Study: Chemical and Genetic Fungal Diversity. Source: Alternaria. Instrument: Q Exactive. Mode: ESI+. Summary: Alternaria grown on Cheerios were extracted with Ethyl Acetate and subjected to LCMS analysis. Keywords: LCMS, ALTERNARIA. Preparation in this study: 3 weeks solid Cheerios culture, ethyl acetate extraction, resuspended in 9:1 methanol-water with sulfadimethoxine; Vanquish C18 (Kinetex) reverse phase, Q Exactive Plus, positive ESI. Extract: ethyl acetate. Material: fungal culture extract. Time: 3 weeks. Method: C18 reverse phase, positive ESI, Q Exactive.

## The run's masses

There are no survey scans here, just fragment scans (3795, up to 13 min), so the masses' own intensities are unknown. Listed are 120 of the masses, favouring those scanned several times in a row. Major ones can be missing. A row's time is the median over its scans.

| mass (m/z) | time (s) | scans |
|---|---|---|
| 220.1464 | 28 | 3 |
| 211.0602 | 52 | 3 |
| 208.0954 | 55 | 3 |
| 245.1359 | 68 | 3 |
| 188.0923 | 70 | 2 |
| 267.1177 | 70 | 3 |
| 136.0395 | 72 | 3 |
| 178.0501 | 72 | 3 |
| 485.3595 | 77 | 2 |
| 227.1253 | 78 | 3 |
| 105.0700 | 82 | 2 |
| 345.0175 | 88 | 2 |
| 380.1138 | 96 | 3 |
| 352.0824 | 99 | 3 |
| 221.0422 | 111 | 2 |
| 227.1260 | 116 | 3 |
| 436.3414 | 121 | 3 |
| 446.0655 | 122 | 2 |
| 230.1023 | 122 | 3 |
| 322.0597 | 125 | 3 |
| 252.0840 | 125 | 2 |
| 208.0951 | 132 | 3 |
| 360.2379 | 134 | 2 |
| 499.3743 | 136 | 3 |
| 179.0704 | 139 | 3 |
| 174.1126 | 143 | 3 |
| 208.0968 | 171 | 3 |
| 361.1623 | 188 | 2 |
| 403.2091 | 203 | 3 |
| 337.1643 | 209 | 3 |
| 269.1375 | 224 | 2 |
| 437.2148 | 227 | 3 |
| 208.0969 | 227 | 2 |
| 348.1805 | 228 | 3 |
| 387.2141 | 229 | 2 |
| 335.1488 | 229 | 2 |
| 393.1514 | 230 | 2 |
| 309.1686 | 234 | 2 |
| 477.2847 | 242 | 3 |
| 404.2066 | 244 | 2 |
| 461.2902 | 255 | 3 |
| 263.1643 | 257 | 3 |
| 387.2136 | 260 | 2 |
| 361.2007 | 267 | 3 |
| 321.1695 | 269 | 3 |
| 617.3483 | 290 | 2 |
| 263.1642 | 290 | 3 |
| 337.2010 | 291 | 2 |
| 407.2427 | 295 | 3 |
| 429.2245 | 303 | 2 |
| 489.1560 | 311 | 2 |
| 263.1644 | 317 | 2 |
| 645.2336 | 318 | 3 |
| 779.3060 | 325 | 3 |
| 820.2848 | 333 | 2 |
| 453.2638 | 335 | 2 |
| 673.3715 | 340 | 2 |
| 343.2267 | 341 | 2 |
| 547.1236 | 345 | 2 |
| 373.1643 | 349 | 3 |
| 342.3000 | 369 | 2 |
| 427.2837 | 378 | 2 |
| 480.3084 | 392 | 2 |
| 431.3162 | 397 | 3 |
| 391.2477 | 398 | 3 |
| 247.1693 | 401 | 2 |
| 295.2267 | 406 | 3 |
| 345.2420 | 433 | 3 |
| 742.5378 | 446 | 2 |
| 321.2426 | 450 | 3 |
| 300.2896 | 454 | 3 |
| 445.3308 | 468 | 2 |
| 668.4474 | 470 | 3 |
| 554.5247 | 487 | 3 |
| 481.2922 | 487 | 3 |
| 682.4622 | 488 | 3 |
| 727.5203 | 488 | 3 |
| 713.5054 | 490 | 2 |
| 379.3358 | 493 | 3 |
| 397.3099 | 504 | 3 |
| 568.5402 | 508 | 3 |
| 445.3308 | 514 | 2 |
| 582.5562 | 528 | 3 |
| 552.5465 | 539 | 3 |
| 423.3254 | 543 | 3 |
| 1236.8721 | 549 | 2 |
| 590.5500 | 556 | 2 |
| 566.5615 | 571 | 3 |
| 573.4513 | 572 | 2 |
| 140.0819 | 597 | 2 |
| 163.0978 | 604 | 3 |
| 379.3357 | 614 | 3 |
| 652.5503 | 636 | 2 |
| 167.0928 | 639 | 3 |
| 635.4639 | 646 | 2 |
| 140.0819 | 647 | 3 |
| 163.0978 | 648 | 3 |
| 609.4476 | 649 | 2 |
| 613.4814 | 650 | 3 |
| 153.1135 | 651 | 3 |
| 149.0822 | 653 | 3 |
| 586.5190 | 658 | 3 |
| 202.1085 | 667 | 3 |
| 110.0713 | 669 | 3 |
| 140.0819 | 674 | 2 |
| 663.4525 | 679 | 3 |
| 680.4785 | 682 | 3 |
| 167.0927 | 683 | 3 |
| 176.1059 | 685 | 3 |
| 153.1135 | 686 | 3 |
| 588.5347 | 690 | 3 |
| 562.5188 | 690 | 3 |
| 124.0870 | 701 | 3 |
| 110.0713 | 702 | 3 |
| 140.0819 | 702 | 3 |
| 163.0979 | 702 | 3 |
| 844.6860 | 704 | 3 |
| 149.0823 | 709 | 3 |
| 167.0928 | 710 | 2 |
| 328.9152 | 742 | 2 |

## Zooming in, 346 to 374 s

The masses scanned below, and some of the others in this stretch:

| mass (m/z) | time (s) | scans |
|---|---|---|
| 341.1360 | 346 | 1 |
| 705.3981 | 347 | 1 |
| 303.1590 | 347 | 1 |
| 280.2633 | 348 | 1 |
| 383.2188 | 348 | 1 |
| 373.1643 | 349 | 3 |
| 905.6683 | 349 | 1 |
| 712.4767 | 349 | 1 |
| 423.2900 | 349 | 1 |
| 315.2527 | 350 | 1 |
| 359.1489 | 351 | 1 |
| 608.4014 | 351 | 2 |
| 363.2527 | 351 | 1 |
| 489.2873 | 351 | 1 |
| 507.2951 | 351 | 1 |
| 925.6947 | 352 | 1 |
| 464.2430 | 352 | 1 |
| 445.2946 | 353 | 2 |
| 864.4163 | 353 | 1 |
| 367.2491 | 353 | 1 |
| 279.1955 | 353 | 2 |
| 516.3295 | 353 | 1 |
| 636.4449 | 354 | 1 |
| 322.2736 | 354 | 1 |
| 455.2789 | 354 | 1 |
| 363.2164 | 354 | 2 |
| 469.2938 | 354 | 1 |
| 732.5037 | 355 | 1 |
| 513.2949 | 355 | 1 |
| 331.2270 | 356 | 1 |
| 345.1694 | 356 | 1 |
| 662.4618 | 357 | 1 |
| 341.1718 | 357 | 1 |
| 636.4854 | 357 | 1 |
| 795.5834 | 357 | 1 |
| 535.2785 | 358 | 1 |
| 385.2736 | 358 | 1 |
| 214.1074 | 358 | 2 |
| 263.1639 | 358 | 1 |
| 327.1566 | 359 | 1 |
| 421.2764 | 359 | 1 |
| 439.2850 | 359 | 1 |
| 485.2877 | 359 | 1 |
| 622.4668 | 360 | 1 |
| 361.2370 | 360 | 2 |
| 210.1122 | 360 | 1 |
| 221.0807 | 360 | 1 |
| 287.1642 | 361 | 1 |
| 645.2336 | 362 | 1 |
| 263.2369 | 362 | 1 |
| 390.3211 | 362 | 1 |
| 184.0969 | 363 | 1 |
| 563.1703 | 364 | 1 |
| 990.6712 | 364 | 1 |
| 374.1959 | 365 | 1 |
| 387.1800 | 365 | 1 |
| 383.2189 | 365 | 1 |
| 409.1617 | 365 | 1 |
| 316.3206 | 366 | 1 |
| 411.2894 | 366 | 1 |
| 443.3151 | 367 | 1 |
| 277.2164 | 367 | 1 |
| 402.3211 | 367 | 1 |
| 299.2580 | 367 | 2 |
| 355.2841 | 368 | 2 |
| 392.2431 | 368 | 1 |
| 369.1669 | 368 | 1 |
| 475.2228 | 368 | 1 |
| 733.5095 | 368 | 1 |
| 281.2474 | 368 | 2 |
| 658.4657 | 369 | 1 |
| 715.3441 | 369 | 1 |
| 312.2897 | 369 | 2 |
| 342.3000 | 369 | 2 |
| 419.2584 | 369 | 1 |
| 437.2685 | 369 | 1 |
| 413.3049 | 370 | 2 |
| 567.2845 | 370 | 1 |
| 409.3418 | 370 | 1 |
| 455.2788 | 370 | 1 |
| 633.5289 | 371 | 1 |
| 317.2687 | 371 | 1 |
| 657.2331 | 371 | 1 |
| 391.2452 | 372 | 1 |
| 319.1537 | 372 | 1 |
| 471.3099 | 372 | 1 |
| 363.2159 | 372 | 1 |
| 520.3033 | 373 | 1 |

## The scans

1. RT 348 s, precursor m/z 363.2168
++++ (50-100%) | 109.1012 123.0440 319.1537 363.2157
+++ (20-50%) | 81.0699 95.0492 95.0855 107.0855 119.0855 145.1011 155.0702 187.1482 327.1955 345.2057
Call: The ion is C21H31O5+. Estimated probability 1.00.
Peaks: 363.2157 C21H31O5+ (precursor) | 345.2057 C21H29O4+ | 327.1955 C21H27O3+ | 319.1537 C18H23O5+ | 187.1482 C14H19+ | 155.0702 C8H11O3+ | 145.1011 C11H13+ | 123.0440 C7H7O2+ | 119.0855 C9H11+ | 109.1012 C8H13+ | 107.0855 C8H11+ | 95.0855 C7H11+ | 95.0492 C6H7O+ | 81.0699 C6H9+

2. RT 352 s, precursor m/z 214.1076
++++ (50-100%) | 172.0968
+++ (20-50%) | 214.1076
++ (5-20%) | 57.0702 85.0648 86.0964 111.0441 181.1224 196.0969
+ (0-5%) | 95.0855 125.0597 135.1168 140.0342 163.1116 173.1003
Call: The ion is C10H16NO4+. Estimated probability 1.00.
Peaks: 214.1076 C10H16NO4+ (precursor) | 196.0969 C10H14NO3+ | 172.0968 C8H14NO3+ | 140.0342 C6H6NO3+ | 111.0441 C6H7O2+ | 86.0964 C5H12N+ | 85.0648 C5H9O+ | 57.0702 C4H9+

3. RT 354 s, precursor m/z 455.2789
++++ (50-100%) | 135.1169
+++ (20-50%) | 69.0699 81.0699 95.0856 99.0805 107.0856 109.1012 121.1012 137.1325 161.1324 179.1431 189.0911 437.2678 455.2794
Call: The ion is C28H39O5+. Estimated probability 0.99.
Peaks: 455.2794 C28H39O5+ (precursor) | 437.2678 C28H37O4+ | 189.0911 C12H13O2+ | 179.1431 C12H19O+ | 161.1324 C12H17+ | 137.1325 C10H17+ | 135.1169 C10H15+ | 109.1012 C8H13+ | 107.0856 C8H11+ | 99.0805 C6H11O+ | 95.0856 C7H11+ | 81.0699 C6H9+ | 69.0699 C5H9+

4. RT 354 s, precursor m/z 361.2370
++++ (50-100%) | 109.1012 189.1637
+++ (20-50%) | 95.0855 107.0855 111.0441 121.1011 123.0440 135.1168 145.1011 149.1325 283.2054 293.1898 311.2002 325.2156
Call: The ion is C22H33O4+. Estimated probability 1.00. Class: Prenol lipids.
Peaks: 325.2156 C22H29O2+ | 311.2002 C21H27O2+ | 293.1898 C21H25O+ | 283.2054 C20H27O+ | 189.1637 C14H21+ | 149.1325 C11H17+ | 145.1011 C11H13+ | 135.1168 C10H15+ | 123.0440 C7H7O2+ | 111.0441 C6H7O2+ | 109.1012 C8H13+ | 107.0855 C8H11+ | 95.0855 C7H11+

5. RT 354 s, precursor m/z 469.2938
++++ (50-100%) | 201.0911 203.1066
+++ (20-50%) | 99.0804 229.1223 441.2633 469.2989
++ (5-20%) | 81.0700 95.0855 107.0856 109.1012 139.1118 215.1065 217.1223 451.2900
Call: Ion formula probably C29H41O5+. Estimated probability 0.59.
Peaks: 469.2989 C29H41O5+ (precursor) | 441.2633 C27H37O5+ | 229.1223 C15H17O2+ | 217.1223 C14H17O2+ | 215.1065 C14H15O2+ | 203.1066 C13H15O2+ | 201.0911 C13H13O2+ | 139.1118 C9H15O+ | 109.1012 C8H13+ | 107.0856 C8H11+ | 99.0804 C6H11O+ | 95.0855 C7H11+ | 81.0700 C6H9+

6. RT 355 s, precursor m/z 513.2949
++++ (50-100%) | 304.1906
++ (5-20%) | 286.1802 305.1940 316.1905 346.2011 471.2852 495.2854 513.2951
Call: The ion is C29H41N2O6+. Estimated probability 0.94.
Peaks: 513.2951 C29H41N2O6+ (precursor) | 495.2854 C29H39N2O5+ | 471.2852 C27H39N2O5+ | 346.2011 C20H28NO4+ | 316.1905 C19H26NO3+ | 304.1906 C18H26NO3+ | 286.1802 C18H24NO2+

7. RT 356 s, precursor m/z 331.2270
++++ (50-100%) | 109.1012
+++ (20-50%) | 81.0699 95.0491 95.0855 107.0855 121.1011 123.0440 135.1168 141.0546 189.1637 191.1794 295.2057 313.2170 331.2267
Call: C21H31O3+; most likely C21H30O3 as [M+H]+. No structure assigned. Estimated probability 0.88. Class: Prenol lipids.
Peaks: 331.2267 C21H31O3+ (precursor) | 313.2170 C21H29O2+ | 295.2057 C21H27O+ | 191.1794 C14H23+ | 189.1637 C14H21+ | 141.0546 C7H9O3+ | 135.1168 C10H15+ | 123.0440 C7H7O2+ | 109.1012 C8H13+ | 107.0855 C8H11+ | 95.0855 C7H11+ | 95.0491 C6H7O+ | 81.0699 C6H9+

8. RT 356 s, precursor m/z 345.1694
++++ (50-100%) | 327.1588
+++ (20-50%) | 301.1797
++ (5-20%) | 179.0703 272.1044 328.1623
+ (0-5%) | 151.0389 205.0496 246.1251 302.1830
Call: The ion is C20H25O5+. Estimated probability 1.00.
Peaks: 327.1588 C20H23O4+ | 301.1797 C19H25O3+ | 272.1044 C16H16O4+• | 205.0496 C11H9O4+ | 179.0703 C10H11O3+

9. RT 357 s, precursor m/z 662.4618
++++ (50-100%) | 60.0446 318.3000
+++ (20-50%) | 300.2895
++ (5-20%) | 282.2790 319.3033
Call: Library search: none. Candidate ion formulas, none certain: C38H64NO8+, score 0.81. Top candidate: [M+H]+ of C38H63NO8. Assuming C38H64NO8+: assigned ions: 318.3000 C18H40NO3+, 300.2895 C18H38NO2+, 282.2790 C18H36NO+, 60.0446 C2H6NO+.

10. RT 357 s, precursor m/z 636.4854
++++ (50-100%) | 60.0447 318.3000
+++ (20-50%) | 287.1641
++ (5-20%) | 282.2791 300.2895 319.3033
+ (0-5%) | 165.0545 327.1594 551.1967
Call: C37H66NO7+; most likely C37H65NO7 as [M+H]+. No structure assigned. Estimated probability 0.71.
Peaks: 318.3000 C18H40NO3+ | 300.2895 C18H38NO2+ | 287.1641 C18H23O3+ | 282.2791 C18H36NO+ | 60.0447 C2H6NO+

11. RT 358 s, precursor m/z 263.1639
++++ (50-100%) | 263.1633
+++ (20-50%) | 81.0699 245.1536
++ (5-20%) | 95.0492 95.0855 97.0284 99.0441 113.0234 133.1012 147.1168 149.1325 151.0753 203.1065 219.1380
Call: The ion is C16H23O3+. Estimated probability 1.00.
Peaks: 263.1633 C16H23O3+ (precursor) | 245.1536 C16H21O2+ | 219.1380 C14H19O2+ | 203.1065 C13H15O2+ | 151.0753 C9H11O2+ | 149.1325 C11H17+ | 147.1168 C11H15+ | 133.1012 C10H13+ | 113.0234 C5H5O3+ | 99.0441 C5H7O2+ | 97.0284 C5H5O2+ | 95.0855 C7H11+ | 95.0492 C6H7O+ | 81.0699 C6H9+

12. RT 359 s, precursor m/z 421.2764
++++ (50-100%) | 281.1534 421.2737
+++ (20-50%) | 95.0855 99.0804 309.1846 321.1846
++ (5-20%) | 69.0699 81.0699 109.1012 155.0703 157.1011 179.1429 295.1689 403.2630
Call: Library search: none. No formula scored well. By mass alone: 157.1011 C12H13+, 155.0703 C8H11O3+, 109.1012 C8H13+, 99.0804 C6H11O+, 95.0855 C7H11+, 81.0699 C6H9+, 69.0699 C5H9+.

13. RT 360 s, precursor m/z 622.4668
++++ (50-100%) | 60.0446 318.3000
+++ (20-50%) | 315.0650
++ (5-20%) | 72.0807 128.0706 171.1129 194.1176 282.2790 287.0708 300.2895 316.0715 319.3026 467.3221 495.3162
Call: Ion formula probably C36H64NO7+. Estimated probability 0.80.
Peaks: 318.3000 C18H40NO3+ | 300.2895 C18H38NO2+ | 282.2790 C18H36NO+ | 194.1176 C11H16NO2+ | 128.0706 C6H10NO2+ | 72.0807 C4H10N+ | 60.0446 C2H6NO+

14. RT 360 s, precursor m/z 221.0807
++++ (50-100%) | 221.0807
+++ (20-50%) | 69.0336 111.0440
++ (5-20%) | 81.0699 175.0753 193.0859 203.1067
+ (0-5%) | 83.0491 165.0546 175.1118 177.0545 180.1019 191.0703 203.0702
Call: The ion is C12H13O4+. Estimated probability 0.99.
Peaks: 221.0807 C12H13O4+ (precursor) | 203.0702 C12H11O3+ | 193.0859 C11H13O3+ | 191.0703 C11H11O3+ | 177.0545 C10H9O3+ | 175.0753 C11H11O2+ | 165.0546 C9H9O3+ | 111.0440 C6H7O2+ | 83.0491 C5H7O+ | 81.0699 C6H9+ | 69.0336 C4H5O+

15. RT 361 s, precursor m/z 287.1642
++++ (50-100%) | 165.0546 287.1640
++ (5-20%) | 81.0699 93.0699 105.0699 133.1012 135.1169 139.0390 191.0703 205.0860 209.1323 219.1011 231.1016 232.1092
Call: The ion is C18H23O3+. Estimated probability 0.99.
Peaks: 287.1640 C18H23O3+ (precursor) | 232.1092 C14H16O3+• | 231.1016 C14H15O3+ | 219.1011 C13H15O3+ | 209.1323 C16H17+ | 205.0860 C12H13O3+ | 191.0703 C11H11O3+ | 165.0546 C9H9O3+ | 139.0390 C7H7O3+ | 135.1169 C10H15+ | 133.1012 C10H13+ | 105.0699 C8H9+ | 93.0699 C7H9+ | 81.0699 C6H9+

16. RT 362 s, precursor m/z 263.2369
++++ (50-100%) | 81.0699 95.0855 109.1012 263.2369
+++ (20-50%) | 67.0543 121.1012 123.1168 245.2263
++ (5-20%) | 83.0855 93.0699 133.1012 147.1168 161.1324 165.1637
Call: The ion is C18H31O+. Estimated probability 1.00.
Peaks: 263.2369 C18H31O+ (precursor) | 245.2263 C18H29+ | 165.1637 C12H21+ | 161.1324 C12H17+ | 147.1168 C11H15+ | 133.1012 C10H13+ | 123.1168 C9H15+ | 109.1012 C8H13+ | 95.0855 C7H11+ | 93.0699 C7H9+ | 83.0855 C6H11+ | 81.0699 C6H9+ | 67.0543 C5H7+

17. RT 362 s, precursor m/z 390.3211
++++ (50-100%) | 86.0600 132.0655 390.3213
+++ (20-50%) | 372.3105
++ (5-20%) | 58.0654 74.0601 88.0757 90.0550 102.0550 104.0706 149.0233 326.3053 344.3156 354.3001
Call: C21H44NO5+; most likely C21H43NO5 as [M+H]+. No structure assigned. Estimated probability 0.99.
Peaks: 390.3213 C21H44NO5+ (precursor) | 372.3105 C21H42NO4+ | 354.3001 C21H40NO3+ | 344.3156 C20H42NO3+ | 326.3053 C20H40NO2+ | 132.0655 C5H10NO3+ | 104.0706 C4H10NO2+ | 102.0550 C4H8NO2+ | 90.0550 C3H8NO2+ | 88.0757 C4H10NO+ | 86.0600 C4H8NO+ | 74.0601 C3H8NO+ | 58.0654 C3H8N+

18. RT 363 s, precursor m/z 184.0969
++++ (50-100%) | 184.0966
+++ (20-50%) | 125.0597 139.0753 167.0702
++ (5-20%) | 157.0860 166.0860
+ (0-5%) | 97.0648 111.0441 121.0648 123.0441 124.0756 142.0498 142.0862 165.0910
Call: The ion is C9H14NO3+. Estimated probability 1.00.
Peaks: 184.0966 C9H14NO3+ (precursor) | 167.0702 C9H11O3+ | 166.0860 C9H12NO2+ | 157.0860 C8H13O3+ | 142.0862 C7H12NO2+ | 142.0498 C6H8NO3+ | 139.0753 C8H11O2+ | 125.0597 C7H9O2+ | 124.0756 C7H10NO+ | 123.0441 C7H7O2+ | 121.0648 C8H9O+ | 111.0441 C6H7O2+ | 97.0648 C6H9O+

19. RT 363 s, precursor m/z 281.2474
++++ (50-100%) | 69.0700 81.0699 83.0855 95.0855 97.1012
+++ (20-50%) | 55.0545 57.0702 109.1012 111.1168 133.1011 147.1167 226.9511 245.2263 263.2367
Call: The ion is C18H33O2+. Estimated probability 1.00.
Peaks: 263.2367 C18H31O+ | 245.2263 C18H29+ | 147.1167 C11H15+ | 133.1011 C10H13+ | 111.1168 C8H15+ | 109.1012 C8H13+ | 97.1012 C7H13+ | 95.0855 C7H11+ | 83.0855 C6H11+ | 81.0699 C6H9+ | 69.0700 C5H9+ | 57.0702 C4H9+ | 55.0545 C4H7+

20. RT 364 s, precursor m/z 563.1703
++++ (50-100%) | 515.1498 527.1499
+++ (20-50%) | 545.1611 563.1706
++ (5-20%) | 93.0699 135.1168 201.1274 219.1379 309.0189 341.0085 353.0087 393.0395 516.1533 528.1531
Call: Precursor ion composition C34H27O8+; no structure assigned.
Peaks: 563.1706 C34H27O8+ (precursor) | 545.1611 C34H25O7+ | 527.1499 C34H23O6+ | 515.1498 C33H23O6+ | 201.1274 C14H17O+ | 135.1168 C10H15+ | 93.0699 C7H9+

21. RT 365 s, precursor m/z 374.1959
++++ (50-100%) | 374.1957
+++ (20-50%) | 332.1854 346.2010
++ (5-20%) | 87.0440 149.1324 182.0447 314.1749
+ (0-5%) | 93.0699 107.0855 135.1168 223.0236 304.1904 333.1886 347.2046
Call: C21H28NO5+; most likely C21H27NO5 as [M+H]+. No structure assigned. Estimated probability 0.95.
Peaks: 374.1957 C21H28NO5+ (precursor) | 346.2010 C20H28NO4+ | 332.1854 C19H26NO4+ | 314.1749 C19H24NO3+ | 304.1904 C18H26NO3+ | 182.0447 C8H8NO4+ | 149.1324 C11H17+ | 135.1168 C10H15+ | 107.0855 C8H11+ | 93.0699 C7H9+ | 87.0440 C4H7O2+
Ranked candidates for C21H27NO5 [M+H]+: CC(=O)OCCNc1cc(C2C(C)C=CC3CCCCC32)oc(=O)c1C=O (in silico) (13%) | something else (87%)

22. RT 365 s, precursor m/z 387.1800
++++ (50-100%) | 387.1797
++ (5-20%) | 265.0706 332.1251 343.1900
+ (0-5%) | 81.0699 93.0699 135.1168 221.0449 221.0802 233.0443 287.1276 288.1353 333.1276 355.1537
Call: The ion is C22H27O6+. Estimated probability 0.99.
Peaks: 387.1797 C22H27O6+ (precursor) | 355.1537 C21H23O5+ | 343.1900 C21H27O4+ | 332.1251 C18H20O6+• | 288.1353 C17H20O4+• | 287.1276 C17H19O4+ | 265.0706 C13H13O6+ | 233.0443 C12H9O5+ | 221.0802 C12H13O4+ | 221.0449 C11H9O5+ | 135.1168 C10H15+ | 93.0699 C7H9+ | 81.0699 C6H9+

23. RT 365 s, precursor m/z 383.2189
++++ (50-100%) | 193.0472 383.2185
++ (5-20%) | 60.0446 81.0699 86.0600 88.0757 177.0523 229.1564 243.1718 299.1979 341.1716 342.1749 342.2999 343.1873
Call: C22H32NaO4+; most likely C22H32O4 as [M+Na]+. No structure assigned. Estimated probability 0.92.
Peaks: 383.2185 C22H32NaO4+ (precursor) | 343.1873 C19H28NaO4+ | 341.1716 C19H26NaO4+ | 299.1979 C18H28NaO2+ | 243.1718 C15H24NaO+ | 229.1564 C14H22NaO+ | 193.0472 C8H10NaO4+ | 177.0523 C8H10NaO3+ | 81.0699 C6H9+

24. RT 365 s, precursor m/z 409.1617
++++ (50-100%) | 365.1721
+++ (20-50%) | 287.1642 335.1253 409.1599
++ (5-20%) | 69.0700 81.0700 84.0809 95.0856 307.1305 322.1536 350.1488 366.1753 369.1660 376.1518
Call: Ion formula probably C22H26NaO6+. Estimated probability 0.57.
Peaks: 409.1599 C22H26NaO6+ (precursor) | 365.1721 C21H26NaO4+ | 350.1488 C20H23NaO4+• | 335.1253 C19H20NaO4+ | 322.1536 C19H23NaO3+• | 307.1305 C18H20NaO3+ | 287.1642 C18H23O3+ | 95.0856 C7H11+ | 81.0700 C6H9+ | 69.0700 C5H9+

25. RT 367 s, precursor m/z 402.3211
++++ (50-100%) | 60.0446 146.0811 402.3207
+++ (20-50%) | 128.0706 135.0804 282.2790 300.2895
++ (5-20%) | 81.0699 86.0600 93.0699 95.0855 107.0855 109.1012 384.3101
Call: The ion is C22H44NO5+. Estimated probability 0.93.
Peaks: 402.3207 C22H44NO5+ (precursor) | 384.3101 C22H42NO4+ | 300.2895 C18H38NO2+ | 282.2790 C18H36NO+ | 146.0811 C6H12NO3+ | 135.0804 C9H11O+ | 128.0706 C6H10NO2+ | 109.1012 C8H13+ | 107.0855 C8H11+ | 95.0855 C7H11+ | 93.0699 C7H9+ | 86.0600 C4H8NO+ | 81.0699 C6H9+ | 60.0446 C2H6NO+

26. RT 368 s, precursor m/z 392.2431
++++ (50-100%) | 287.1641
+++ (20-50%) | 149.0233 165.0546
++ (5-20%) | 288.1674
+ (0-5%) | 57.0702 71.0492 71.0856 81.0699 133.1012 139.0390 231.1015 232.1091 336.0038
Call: C22H34NO5+; most likely C22H30O5 as [M+NH4]+. No structure assigned. Estimated probability 0.97.
Peaks: 287.1641 C18H23O3+ | 165.0546 C9H9O3+ | 149.0233 C8H5O3+ | 71.0856 C5H11+

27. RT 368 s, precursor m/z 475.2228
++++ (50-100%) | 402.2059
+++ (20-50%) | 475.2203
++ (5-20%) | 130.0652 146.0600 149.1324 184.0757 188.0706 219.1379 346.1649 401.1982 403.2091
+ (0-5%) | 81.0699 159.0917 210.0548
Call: C28H31N2O5+; most likely C28H30N2O5 as [M+H]+. No structure assigned. Estimated probability 0.96.
Peaks: 475.2203 C28H31N2O5+ (precursor) | 402.2059 C26H28NO3+ | 346.1649 C19H24NO5+ | 219.1379 C14H19O2+ | 188.0706 C11H10NO2+ | 184.0757 C12H10NO+ | 149.1324 C11H17+ | 146.0600 C9H8NO+ | 130.0652 C9H8N+

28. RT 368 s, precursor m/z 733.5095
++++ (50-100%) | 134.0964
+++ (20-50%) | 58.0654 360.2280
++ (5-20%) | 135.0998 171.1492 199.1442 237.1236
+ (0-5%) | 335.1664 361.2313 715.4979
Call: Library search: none. Candidate ion formulas, none certain: C40H69N4O8+, score 0.17. By mass alone: 171.1492 C9H19N2O+, 134.0964 C9H12N+, 58.0654 C3H8N+.

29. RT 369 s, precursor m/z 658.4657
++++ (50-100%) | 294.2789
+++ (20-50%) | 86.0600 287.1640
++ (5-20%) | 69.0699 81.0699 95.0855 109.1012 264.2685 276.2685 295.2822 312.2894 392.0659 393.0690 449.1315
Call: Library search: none. Candidate ion formulas, none certain: C32H69NO10P+, score 0.17. By mass alone: 109.1012 C8H13+, 95.0855 C7H11+, 86.0600 C4H8NO+, 81.0699 C6H9+, 69.0699 C5H9+.

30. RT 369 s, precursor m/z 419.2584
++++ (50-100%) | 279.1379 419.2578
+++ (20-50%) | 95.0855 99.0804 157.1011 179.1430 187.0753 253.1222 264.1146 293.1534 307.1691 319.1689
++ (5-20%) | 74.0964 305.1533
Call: Ion formula probably C28H35O3+. Estimated probability 0.56.
Peaks: 419.2578 C28H35O3+ (precursor) | 319.1689 C22H23O2+ | 307.1691 C21H23O2+ | 305.1533 C21H21O2+ | 293.1534 C20H21O2+ | 279.1379 C19H19O2+ | 264.1146 C18H16O2+• | 253.1222 C17H17O2+ | 187.0753 C12H11O2+ | 179.1430 C12H19O+ | 157.1011 C12H13+ | 99.0804 C6H11O+ | 95.0855 C7H11+

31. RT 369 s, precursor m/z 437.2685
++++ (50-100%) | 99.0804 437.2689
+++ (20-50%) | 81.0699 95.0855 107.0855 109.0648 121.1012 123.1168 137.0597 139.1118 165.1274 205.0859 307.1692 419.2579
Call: Precursor ion composition C28H37O4+; no structure assigned.
Peaks: 437.2689 C28H37O4+ (precursor) | 419.2579 C28H35O3+ | 307.1692 C21H23O2+ | 205.0859 C12H13O3+ | 165.1274 C11H17O+ | 139.1118 C9H15O+ | 137.0597 C8H9O2+ | 123.1168 C9H15+ | 109.0648 C7H9O+ | 107.0855 C8H11+ | 99.0804 C6H11O+ | 95.0855 C7H11+ | 81.0699 C6H9+

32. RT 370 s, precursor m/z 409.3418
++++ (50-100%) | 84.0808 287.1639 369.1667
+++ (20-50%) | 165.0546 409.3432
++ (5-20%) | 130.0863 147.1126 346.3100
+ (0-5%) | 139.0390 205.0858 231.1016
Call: The ion is C24H45N2O3+. Some main peaks are unassigned, so the spectrum may be mixed.

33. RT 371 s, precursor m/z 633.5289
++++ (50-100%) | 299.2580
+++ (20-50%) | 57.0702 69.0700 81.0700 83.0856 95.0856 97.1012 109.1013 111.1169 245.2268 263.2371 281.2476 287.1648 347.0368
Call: The ion is C36H73O8+. Estimated probability 0.99.
Peaks: 299.2580 C18H35O3+ | 281.2476 C18H33O2+ | 263.2371 C18H31O+ | 245.2268 C18H29+ | 111.1169 C8H15+ | 109.1013 C8H13+ | 97.1012 C7H13+ | 95.0856 C7H11+ | 83.0856 C6H11+ | 81.0700 C6H9+ | 69.0700 C5H9+ | 57.0702 C4H9+

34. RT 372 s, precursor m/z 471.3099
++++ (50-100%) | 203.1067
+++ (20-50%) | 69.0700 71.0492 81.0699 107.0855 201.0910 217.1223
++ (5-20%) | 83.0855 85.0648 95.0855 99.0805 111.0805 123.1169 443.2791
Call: The ion is C29H43O5+. Estimated probability 1.00.
Peaks: 443.2791 C27H39O5+ | 217.1223 C14H17O2+ | 203.1067 C13H15O2+ | 201.0910 C13H13O2+ | 123.1169 C9H15+ | 111.0805 C7H11O+ | 107.0855 C8H11+ | 99.0805 C6H11O+ | 95.0855 C7H11+ | 85.0648 C5H9O+ | 83.0855 C6H11+ | 81.0699 C6H9+ | 71.0492 C4H7O+ | 69.0700 C5H9+

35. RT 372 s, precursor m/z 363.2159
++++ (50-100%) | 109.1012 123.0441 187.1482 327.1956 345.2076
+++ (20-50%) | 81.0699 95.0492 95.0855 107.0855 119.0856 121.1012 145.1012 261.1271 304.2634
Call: C21H31O5+; most likely C21H30O5 as [M+H]+. No structure assigned. Estimated probability 0.88.
Peaks: 327.1956 C21H27O3+ | 261.1271 C19H17O+ | 187.1482 C14H19+ | 145.1012 C11H13+ | 123.0441 C7H7O2+ | 119.0856 C9H11+ | 109.1012 C8H13+ | 107.0855 C8H11+ | 95.0855 C7H11+ | 95.0492 C6H7O+ | 81.0699 C6H9+

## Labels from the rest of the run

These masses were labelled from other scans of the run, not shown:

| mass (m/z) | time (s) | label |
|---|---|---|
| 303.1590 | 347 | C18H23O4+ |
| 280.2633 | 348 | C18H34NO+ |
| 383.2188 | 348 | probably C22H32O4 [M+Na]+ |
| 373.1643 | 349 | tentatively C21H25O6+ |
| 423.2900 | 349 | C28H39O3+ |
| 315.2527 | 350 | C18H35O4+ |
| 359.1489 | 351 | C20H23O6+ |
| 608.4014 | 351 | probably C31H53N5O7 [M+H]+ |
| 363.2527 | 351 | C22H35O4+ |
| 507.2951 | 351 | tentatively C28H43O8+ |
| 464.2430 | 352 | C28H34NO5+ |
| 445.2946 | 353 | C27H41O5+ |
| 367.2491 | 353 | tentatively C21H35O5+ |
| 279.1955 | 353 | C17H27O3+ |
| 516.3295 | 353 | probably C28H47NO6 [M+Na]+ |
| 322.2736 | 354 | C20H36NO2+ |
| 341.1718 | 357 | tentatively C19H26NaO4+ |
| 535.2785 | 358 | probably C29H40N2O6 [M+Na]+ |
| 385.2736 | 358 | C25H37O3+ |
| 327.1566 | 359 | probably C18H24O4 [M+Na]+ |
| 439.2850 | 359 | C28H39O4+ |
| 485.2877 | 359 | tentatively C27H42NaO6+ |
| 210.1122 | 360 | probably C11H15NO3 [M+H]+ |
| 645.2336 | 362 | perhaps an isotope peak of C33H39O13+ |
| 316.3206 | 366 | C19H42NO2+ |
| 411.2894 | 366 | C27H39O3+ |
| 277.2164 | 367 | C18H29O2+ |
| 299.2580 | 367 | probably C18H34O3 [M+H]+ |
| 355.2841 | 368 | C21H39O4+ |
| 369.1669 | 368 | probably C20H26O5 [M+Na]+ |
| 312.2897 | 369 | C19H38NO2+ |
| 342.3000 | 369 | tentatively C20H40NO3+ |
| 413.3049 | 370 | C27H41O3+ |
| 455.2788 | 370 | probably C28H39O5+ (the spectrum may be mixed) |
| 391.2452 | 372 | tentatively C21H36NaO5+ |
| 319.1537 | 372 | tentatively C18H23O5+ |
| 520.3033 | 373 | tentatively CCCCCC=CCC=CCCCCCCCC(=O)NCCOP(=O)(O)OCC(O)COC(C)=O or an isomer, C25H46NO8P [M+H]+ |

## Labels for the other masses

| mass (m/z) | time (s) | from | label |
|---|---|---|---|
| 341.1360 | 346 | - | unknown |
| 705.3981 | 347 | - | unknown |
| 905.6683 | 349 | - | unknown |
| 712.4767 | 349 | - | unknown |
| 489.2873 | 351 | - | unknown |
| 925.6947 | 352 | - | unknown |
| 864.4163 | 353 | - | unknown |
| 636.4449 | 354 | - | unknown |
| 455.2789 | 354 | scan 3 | C28H39O5+ |
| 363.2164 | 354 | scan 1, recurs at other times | C21H31O5+ (perhaps background, or a peak's tail) |
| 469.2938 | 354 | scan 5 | tentatively C29H41O5+ |
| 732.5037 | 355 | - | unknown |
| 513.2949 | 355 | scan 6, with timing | probably [M+H]+ of the molecule that gives 535.2785 (C29H40N2O6) |
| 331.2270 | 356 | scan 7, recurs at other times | probably C21H30O3 [M+H]+ (perhaps background, or a peak's tail) |
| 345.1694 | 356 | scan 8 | C20H25O5+ |
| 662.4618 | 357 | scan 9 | unknown |
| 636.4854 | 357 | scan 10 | probably C37H65NO7 [M+H]+ |
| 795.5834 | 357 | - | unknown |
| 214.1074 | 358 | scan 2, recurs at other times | C10H16NO4+ (perhaps background, or a peak's tail) |
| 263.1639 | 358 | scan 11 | C16H23O3+ |
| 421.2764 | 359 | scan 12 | unknown |
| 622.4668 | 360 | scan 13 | tentatively C36H64NO7+ |
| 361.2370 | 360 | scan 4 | C22H33O4+ |
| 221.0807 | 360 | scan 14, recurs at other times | C12H13O4+ (perhaps background, or a peak's tail) |
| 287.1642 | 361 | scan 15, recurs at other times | C18H23O3+ (perhaps background, or a peak's tail) |
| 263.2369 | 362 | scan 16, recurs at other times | C18H31O+ (perhaps background, or a peak's tail) |
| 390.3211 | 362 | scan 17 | probably C21H43NO5 [M+H]+ |
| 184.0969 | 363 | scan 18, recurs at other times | C9H14NO3+ (perhaps background, or a peak's tail) |
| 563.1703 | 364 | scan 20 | C34H27O8+ |
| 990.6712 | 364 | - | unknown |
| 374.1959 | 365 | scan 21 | probably C21H27NO5 [M+H]+ |
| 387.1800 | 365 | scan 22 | C22H27O6+ |
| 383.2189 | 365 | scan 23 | probably C22H32O4 [M+Na]+ |
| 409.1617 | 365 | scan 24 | tentatively C22H26NaO6+ |
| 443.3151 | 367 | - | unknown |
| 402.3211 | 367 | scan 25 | C22H44NO5+ |
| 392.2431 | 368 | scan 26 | probably C22H30O5 [M+NH4]+ |
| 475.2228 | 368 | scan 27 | probably C28H30N2O5 [M+H]+ |
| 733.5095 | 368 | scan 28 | unknown |
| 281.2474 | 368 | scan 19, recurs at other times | C18H33O2+ (perhaps background, or a peak's tail) |
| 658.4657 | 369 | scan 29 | unknown |
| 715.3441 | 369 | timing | probably [2M+Na]+ of the molecule that gives 369.1669 (C20H26O5) |
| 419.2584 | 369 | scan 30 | tentatively C28H35O3+ |
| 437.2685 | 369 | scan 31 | C28H37O4+ |
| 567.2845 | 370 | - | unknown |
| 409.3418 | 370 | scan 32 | probably C24H45N2O3+ (the spectrum may be mixed) |
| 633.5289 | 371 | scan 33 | C36H73O8+ |
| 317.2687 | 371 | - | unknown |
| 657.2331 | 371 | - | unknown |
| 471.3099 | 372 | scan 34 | C29H43O5+ |
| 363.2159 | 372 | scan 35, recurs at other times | probably C21H30O5 [M+H]+ (perhaps background, or a peak's tail) |

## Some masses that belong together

- At 358 s, 2 masses probably come from one molecule, C29H40N2O6: 535.2785 [M+Na]+ and 513.2949 [M+H]+.
- At 368 s, 2 masses probably come from one molecule, C20H26O5: 369.1669 [M+Na]+ and 715.3441 [2M+Na]+.